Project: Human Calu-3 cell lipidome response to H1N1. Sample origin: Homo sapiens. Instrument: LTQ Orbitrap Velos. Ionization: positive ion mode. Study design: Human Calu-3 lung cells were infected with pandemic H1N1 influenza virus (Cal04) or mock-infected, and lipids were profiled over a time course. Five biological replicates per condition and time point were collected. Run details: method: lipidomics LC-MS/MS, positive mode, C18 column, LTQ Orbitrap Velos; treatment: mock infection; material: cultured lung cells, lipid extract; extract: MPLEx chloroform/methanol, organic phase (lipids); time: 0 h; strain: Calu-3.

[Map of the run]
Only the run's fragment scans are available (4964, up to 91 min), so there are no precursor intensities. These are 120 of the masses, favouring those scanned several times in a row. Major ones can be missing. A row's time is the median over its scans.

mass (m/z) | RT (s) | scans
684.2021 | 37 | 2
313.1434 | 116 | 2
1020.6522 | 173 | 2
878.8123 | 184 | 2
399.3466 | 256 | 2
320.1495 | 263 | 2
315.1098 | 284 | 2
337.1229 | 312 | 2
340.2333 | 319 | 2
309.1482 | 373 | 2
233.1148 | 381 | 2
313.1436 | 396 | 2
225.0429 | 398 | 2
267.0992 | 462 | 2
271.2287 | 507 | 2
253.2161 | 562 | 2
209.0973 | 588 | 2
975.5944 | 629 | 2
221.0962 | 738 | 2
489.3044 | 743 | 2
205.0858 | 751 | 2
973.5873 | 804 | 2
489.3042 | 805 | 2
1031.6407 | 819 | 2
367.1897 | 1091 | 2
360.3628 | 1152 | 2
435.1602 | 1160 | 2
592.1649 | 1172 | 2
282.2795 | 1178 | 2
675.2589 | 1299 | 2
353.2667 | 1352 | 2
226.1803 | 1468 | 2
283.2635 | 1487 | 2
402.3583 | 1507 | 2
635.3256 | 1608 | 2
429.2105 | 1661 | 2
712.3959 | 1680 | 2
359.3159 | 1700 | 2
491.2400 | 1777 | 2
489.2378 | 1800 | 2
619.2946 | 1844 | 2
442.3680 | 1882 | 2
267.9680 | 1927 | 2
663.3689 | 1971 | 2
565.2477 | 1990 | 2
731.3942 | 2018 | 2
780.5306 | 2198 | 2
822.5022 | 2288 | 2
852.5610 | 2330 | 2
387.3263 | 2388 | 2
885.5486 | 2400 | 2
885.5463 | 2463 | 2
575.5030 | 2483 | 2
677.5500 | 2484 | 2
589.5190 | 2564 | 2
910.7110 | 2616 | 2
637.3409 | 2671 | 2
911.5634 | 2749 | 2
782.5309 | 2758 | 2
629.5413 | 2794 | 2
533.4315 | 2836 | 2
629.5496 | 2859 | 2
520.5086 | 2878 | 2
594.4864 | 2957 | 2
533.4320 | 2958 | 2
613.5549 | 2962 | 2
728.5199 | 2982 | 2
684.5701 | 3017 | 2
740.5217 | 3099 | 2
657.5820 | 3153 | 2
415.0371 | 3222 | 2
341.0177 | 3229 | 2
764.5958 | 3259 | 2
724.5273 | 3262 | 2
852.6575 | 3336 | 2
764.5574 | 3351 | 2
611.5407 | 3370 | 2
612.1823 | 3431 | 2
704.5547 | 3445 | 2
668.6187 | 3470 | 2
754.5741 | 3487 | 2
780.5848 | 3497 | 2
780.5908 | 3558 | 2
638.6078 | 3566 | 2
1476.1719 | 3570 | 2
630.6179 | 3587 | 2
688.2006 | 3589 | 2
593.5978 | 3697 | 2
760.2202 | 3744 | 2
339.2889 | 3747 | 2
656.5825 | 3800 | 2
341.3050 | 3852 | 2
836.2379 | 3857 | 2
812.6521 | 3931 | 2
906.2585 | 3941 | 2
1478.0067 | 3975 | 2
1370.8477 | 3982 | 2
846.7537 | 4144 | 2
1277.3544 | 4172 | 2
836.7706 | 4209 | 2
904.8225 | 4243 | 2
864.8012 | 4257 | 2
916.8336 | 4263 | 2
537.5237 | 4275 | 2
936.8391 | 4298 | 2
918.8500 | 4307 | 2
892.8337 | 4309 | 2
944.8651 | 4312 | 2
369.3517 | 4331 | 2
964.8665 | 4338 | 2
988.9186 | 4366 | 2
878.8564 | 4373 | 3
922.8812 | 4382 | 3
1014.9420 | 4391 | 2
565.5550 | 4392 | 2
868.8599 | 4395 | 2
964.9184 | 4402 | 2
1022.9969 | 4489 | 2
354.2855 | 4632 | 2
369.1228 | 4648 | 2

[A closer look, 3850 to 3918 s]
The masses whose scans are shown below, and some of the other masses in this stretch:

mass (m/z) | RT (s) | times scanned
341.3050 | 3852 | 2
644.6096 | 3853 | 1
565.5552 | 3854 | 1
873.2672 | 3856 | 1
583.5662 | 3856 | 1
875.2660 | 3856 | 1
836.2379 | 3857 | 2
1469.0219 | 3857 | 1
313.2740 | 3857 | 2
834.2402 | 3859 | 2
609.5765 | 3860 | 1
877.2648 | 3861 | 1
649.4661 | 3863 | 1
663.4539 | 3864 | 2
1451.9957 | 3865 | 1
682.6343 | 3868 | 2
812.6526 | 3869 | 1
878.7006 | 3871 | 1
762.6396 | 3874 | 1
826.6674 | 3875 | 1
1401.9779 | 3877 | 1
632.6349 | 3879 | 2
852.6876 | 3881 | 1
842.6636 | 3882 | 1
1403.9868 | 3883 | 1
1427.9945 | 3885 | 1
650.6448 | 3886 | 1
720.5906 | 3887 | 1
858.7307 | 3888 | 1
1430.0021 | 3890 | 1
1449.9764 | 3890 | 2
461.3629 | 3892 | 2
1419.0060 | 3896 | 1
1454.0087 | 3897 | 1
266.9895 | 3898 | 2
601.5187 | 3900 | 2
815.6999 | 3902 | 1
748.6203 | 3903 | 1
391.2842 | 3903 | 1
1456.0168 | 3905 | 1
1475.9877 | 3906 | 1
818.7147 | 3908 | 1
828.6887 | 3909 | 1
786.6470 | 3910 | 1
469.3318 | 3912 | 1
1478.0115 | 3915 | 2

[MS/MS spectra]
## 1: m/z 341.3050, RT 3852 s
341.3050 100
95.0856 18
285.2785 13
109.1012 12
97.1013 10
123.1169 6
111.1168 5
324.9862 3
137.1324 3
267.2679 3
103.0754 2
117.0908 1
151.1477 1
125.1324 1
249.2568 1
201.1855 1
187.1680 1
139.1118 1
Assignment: Probably MG 18:0, C21H42O4, as [M+H-H2O]+. Confidence 0.83.
Peak assignments: 341.3050 = C21H41O3+ (precursor); 285.2785 = C18H37O2+ loss of C3H4O; 267.2679 = C18H35O+ loss of C3H6O2; 249.2568 = C18H33+ loss of C3H8O3; 201.1855 = C12H25O2+ loss of C9H16O; 151.1477 = C11H19+ loss of C10H22O3; 139.1118 = C9H15O+; 137.1324 = C10H17+; 125.1324 = C9H17+; 123.1169 = C9H15+; 117.0908 = C6H13O2+; 111.1168 = C8H15+; 109.1012 = C8H13+; 103.0754 = C5H11O2+; 97.1013 = C7H13+; 95.0856 = C7H11+

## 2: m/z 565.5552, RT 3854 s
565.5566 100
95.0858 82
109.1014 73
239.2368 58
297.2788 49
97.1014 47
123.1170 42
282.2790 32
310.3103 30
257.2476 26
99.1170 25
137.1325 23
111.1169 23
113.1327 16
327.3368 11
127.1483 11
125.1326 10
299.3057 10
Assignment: Formula candidates: C37H73O3+, score 0.65. If right, neutral C37H72O3, [M+H]+. If C37H73O3+: assigned ions: 297.2788 C19H37O2+, 257.2476 C16H33O2+, 239.2368 C16H31O+, 137.1325 C10H17+, 127.1483 C9H19+, 125.1326 C9H17+, 123.1170 C9H15+, 113.1327 C8H17+, 111.1169 C8H15+, 109.1014 C8H13+, 99.1170 C7H15+, 97.1014 C7H13+, 95.0858 C7H11+.

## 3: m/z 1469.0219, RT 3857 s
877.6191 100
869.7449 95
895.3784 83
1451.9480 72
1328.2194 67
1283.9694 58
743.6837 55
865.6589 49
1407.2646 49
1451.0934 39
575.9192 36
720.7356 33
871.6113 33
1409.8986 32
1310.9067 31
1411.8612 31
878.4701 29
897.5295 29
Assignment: Best ion formula, uncertain: C81H148NO17P2+. Much of the strong signal is not assigned to this ion.

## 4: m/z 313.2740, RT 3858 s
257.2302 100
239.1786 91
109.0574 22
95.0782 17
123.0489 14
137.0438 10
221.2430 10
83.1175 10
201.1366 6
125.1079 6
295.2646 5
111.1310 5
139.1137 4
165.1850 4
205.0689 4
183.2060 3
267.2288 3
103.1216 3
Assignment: Best ion formula, uncertain: C19H37O3+. A better scan would help confirm this. Much of the strong signal is not assigned to this ion.

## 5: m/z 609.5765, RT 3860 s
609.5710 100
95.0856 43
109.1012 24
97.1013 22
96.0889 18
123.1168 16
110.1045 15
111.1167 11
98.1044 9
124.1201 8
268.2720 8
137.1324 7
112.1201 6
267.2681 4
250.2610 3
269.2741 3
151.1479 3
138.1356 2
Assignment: Small ions: 151.1479 C11H19+, 137.1324 C10H17+, 123.1168 C9H15+, 111.1167 C8H15+, 109.1012 C8H13+, 97.1013 C7H13+, 95.0856 C7H11+.

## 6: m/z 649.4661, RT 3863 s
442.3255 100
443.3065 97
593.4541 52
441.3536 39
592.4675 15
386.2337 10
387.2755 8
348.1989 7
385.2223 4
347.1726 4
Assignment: Best ion formula, uncertain: C42H64O3P+. The selected precursor is its M+2 isotope peak.

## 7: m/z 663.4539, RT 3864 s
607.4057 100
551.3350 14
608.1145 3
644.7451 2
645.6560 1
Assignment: Ion formula C42H64O4P+; adduct and structure open. A better scan would help confirm this.

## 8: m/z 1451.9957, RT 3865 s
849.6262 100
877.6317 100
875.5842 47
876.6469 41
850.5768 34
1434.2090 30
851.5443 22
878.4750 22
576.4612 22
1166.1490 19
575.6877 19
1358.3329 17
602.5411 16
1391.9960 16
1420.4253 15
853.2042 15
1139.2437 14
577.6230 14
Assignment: Best ion formula, uncertain: C81H145O17P2+. Another ion of the same compound would help confirm this. Much of the strong signal is not assigned to this ion.

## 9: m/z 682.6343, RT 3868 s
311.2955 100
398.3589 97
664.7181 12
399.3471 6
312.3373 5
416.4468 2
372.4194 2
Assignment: Ion formula C42H84NO5+; adduct and structure open.

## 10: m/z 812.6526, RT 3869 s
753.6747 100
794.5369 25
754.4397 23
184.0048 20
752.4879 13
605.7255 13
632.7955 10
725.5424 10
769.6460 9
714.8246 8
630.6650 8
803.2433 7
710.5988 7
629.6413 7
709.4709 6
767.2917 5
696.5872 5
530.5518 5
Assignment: Best ion formula, uncertain: C47H91NO7P+. A better scan would help confirm this.

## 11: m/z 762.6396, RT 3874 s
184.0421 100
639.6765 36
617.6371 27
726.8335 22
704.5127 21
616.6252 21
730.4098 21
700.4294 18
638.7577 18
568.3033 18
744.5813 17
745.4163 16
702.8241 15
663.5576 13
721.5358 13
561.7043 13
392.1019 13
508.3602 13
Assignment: Best ion formula, uncertain: C43H89NO7P+. A better scan would help confirm this.

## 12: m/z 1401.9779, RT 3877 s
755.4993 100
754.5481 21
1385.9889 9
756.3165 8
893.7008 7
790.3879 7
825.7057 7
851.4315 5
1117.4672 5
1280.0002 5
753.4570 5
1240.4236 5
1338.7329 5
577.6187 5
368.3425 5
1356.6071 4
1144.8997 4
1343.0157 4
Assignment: Best ion formula, uncertain: C77H143O17P2+. Another ion of the same compound would help confirm this. Much of the strong signal is not assigned to this ion.

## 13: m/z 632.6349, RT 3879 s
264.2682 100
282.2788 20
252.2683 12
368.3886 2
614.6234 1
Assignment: Level 3: Cer 18:1;O2/24:0 | C42H83NO3 | [M+H-H2O]+. Double-bond positions are not determined.
Peak assignments: 282.2788 = C18H36NO+; 264.2682 = C18H34N+; 252.2683 = C17H34N+

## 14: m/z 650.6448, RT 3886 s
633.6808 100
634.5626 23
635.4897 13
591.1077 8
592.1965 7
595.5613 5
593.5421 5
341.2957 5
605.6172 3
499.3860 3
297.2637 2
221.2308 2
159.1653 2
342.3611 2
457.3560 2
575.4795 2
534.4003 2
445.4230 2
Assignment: Ion formula C42H84NO3+; adduct and structure open. A better scan would help confirm this. Much of the strong signal is not assigned to this ion.

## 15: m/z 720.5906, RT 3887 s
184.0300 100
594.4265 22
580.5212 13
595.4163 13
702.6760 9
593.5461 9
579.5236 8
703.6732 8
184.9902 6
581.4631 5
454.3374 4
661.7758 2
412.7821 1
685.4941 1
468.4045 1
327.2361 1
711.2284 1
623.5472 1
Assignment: Best ion formula, uncertain: C40H83NO7P+. A better scan would help confirm this.

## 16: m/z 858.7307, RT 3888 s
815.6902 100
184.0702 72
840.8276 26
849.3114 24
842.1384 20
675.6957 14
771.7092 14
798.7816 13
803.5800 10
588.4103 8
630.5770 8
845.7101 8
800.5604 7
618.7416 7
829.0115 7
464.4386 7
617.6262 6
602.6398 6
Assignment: Best ion formula, uncertain: C50H101NO7P+.

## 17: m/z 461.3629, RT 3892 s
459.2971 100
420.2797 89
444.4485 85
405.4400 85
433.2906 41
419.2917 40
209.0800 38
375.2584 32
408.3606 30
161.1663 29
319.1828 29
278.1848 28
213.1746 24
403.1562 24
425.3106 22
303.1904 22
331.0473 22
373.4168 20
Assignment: Best ion formula, uncertain: C29H49O4+.

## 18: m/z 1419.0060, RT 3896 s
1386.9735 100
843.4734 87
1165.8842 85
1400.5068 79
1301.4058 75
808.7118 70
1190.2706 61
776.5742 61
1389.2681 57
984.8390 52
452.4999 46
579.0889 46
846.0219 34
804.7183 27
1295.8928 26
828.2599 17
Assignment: Best ion formula, uncertain: C77H146NO17P2+.

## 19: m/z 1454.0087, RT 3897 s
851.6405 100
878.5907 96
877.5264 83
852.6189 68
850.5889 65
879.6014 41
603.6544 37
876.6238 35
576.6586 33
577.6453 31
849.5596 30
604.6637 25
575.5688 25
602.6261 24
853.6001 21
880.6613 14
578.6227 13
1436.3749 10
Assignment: Best ion formula, uncertain: C81H147O17P2+. Another ion of the same compound would help confirm this. Much of the strong signal is not assigned to this ion.

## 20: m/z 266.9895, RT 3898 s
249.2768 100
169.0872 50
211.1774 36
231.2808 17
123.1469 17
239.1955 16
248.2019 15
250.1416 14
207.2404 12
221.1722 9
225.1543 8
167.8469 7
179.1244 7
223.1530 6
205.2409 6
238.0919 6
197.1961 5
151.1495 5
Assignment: Likely inorganic or metal-containing ion. A better scan would help confirm this. Confidence 0.78.

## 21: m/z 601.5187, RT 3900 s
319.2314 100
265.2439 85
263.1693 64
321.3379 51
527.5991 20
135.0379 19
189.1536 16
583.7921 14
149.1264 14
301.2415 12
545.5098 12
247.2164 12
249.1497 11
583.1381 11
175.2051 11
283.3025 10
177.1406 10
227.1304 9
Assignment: Best ion formula, uncertain: C39H69O4+. A better scan would help confirm this.

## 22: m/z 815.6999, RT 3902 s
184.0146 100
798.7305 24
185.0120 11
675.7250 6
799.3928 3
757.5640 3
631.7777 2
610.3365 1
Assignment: Best ion formula, uncertain: C47H96N2O6P+.

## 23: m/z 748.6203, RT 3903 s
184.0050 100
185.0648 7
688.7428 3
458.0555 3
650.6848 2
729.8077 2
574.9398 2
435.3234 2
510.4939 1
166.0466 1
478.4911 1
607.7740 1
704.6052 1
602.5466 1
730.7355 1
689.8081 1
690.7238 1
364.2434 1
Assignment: Best ion formula, uncertain: C42H87NO7P+. A better scan would help confirm this. Much of the strong signal is not assigned to this ion.

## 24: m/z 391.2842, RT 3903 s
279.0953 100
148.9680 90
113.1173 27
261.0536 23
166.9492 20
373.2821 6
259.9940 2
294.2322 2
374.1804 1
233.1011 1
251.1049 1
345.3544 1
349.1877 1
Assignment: Best ion formula, uncertain: C24H39O4+. A better scan would help confirm this. Much of the strong signal is not assigned to this ion.

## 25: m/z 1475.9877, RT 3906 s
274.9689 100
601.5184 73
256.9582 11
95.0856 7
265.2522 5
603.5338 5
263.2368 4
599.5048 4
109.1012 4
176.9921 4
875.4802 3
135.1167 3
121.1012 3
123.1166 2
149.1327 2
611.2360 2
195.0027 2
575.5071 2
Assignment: Best ion formula, uncertain: C81H146NaO17P2+. Confidence 0.71.
Peak assignments: 274.9689 = C3H10NaO9P2+; 265.2522 = C18H33O+; 263.2368 = C18H31O+; 256.9582 = C3H8NaO8P2+; 109.1012 = C8H13+; 95.0856 = C7H11+

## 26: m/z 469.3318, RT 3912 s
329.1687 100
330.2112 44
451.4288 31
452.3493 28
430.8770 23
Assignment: Best ion formula, uncertain: C30H45O4+.

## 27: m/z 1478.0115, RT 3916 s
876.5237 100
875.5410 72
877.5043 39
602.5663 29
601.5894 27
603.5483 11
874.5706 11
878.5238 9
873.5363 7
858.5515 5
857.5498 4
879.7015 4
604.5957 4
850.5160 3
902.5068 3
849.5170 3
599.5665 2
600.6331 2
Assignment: Best ion formula, uncertain: C81H148NaO17P2+. A better scan would help confirm this. Much of the strong signal is not assigned to this ion.

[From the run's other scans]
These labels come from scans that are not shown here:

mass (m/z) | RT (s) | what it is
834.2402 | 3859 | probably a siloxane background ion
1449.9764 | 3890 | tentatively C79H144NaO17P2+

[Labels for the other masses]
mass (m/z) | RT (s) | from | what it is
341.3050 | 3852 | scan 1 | likely MG 18:0, C21H42O4 [M+H-H2O]+
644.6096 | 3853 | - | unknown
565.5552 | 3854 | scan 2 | unknown
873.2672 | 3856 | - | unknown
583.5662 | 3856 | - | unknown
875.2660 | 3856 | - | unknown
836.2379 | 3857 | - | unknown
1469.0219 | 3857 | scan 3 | tentatively C81H148NO17P2+ (the spectrum may be mixed)
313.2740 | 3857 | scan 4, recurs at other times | tentatively C19H37O3+ (the spectrum may be mixed) (perhaps background, or a peak's tail)
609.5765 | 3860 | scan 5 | unknown
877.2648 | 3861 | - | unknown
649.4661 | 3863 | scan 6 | perhaps an isotope peak of C42H64O3P+
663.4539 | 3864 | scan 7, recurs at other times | probably C42H64O4P+ (perhaps background, or a peak's tail)
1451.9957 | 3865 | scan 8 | tentatively C81H145O17P2+ (the spectrum may be mixed)
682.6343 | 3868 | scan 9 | probably C42H84NO5+
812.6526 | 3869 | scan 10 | tentatively C47H91NO7P+
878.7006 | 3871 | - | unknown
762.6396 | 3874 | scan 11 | tentatively C43H89NO7P+
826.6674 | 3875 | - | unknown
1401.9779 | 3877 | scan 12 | tentatively C77H143O17P2+ (the spectrum may be mixed)
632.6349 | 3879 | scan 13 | Cer 18:1;O2/24:0, C42H83NO3 [M+H-H2O]+
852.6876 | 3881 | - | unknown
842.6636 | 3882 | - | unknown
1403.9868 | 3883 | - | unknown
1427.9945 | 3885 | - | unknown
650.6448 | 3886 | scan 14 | probably C42H84NO3+ (the spectrum may be mixed)
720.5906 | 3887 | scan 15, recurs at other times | tentatively C40H83NO7P+ (perhaps background, or a peak's tail)
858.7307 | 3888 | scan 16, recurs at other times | tentatively C50H101NO7P+ (perhaps background, or a peak's tail)
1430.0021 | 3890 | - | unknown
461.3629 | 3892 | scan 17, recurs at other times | tentatively C29H49O4+ (perhaps background, or a peak's tail)
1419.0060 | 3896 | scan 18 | tentatively C77H146NO17P2+
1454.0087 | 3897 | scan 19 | tentatively C81H147O17P2+ (the spectrum may be mixed)
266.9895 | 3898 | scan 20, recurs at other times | probably an inorganic or metal-containing ion (perhaps background, or a peak's tail)
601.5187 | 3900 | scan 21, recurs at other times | tentatively C39H69O4+ (perhaps background, or a peak's tail)
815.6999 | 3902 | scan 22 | tentatively C47H96N2O6P+
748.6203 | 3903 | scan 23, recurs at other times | tentatively C42H87NO7P+ (the spectrum may be mixed) (perhaps background, or a peak's tail)
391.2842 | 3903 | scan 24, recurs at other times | tentatively C24H39O4+ (the spectrum may be mixed) (perhaps background, or a peak's tail)
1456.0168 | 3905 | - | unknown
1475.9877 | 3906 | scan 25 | tentatively C81H146NaO17P2+
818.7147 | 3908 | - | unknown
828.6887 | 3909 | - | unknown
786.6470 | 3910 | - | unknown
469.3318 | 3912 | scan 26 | tentatively C30H45O4+
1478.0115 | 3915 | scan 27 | tentatively C81H148NaO17P2+ (the spectrum may be mixed)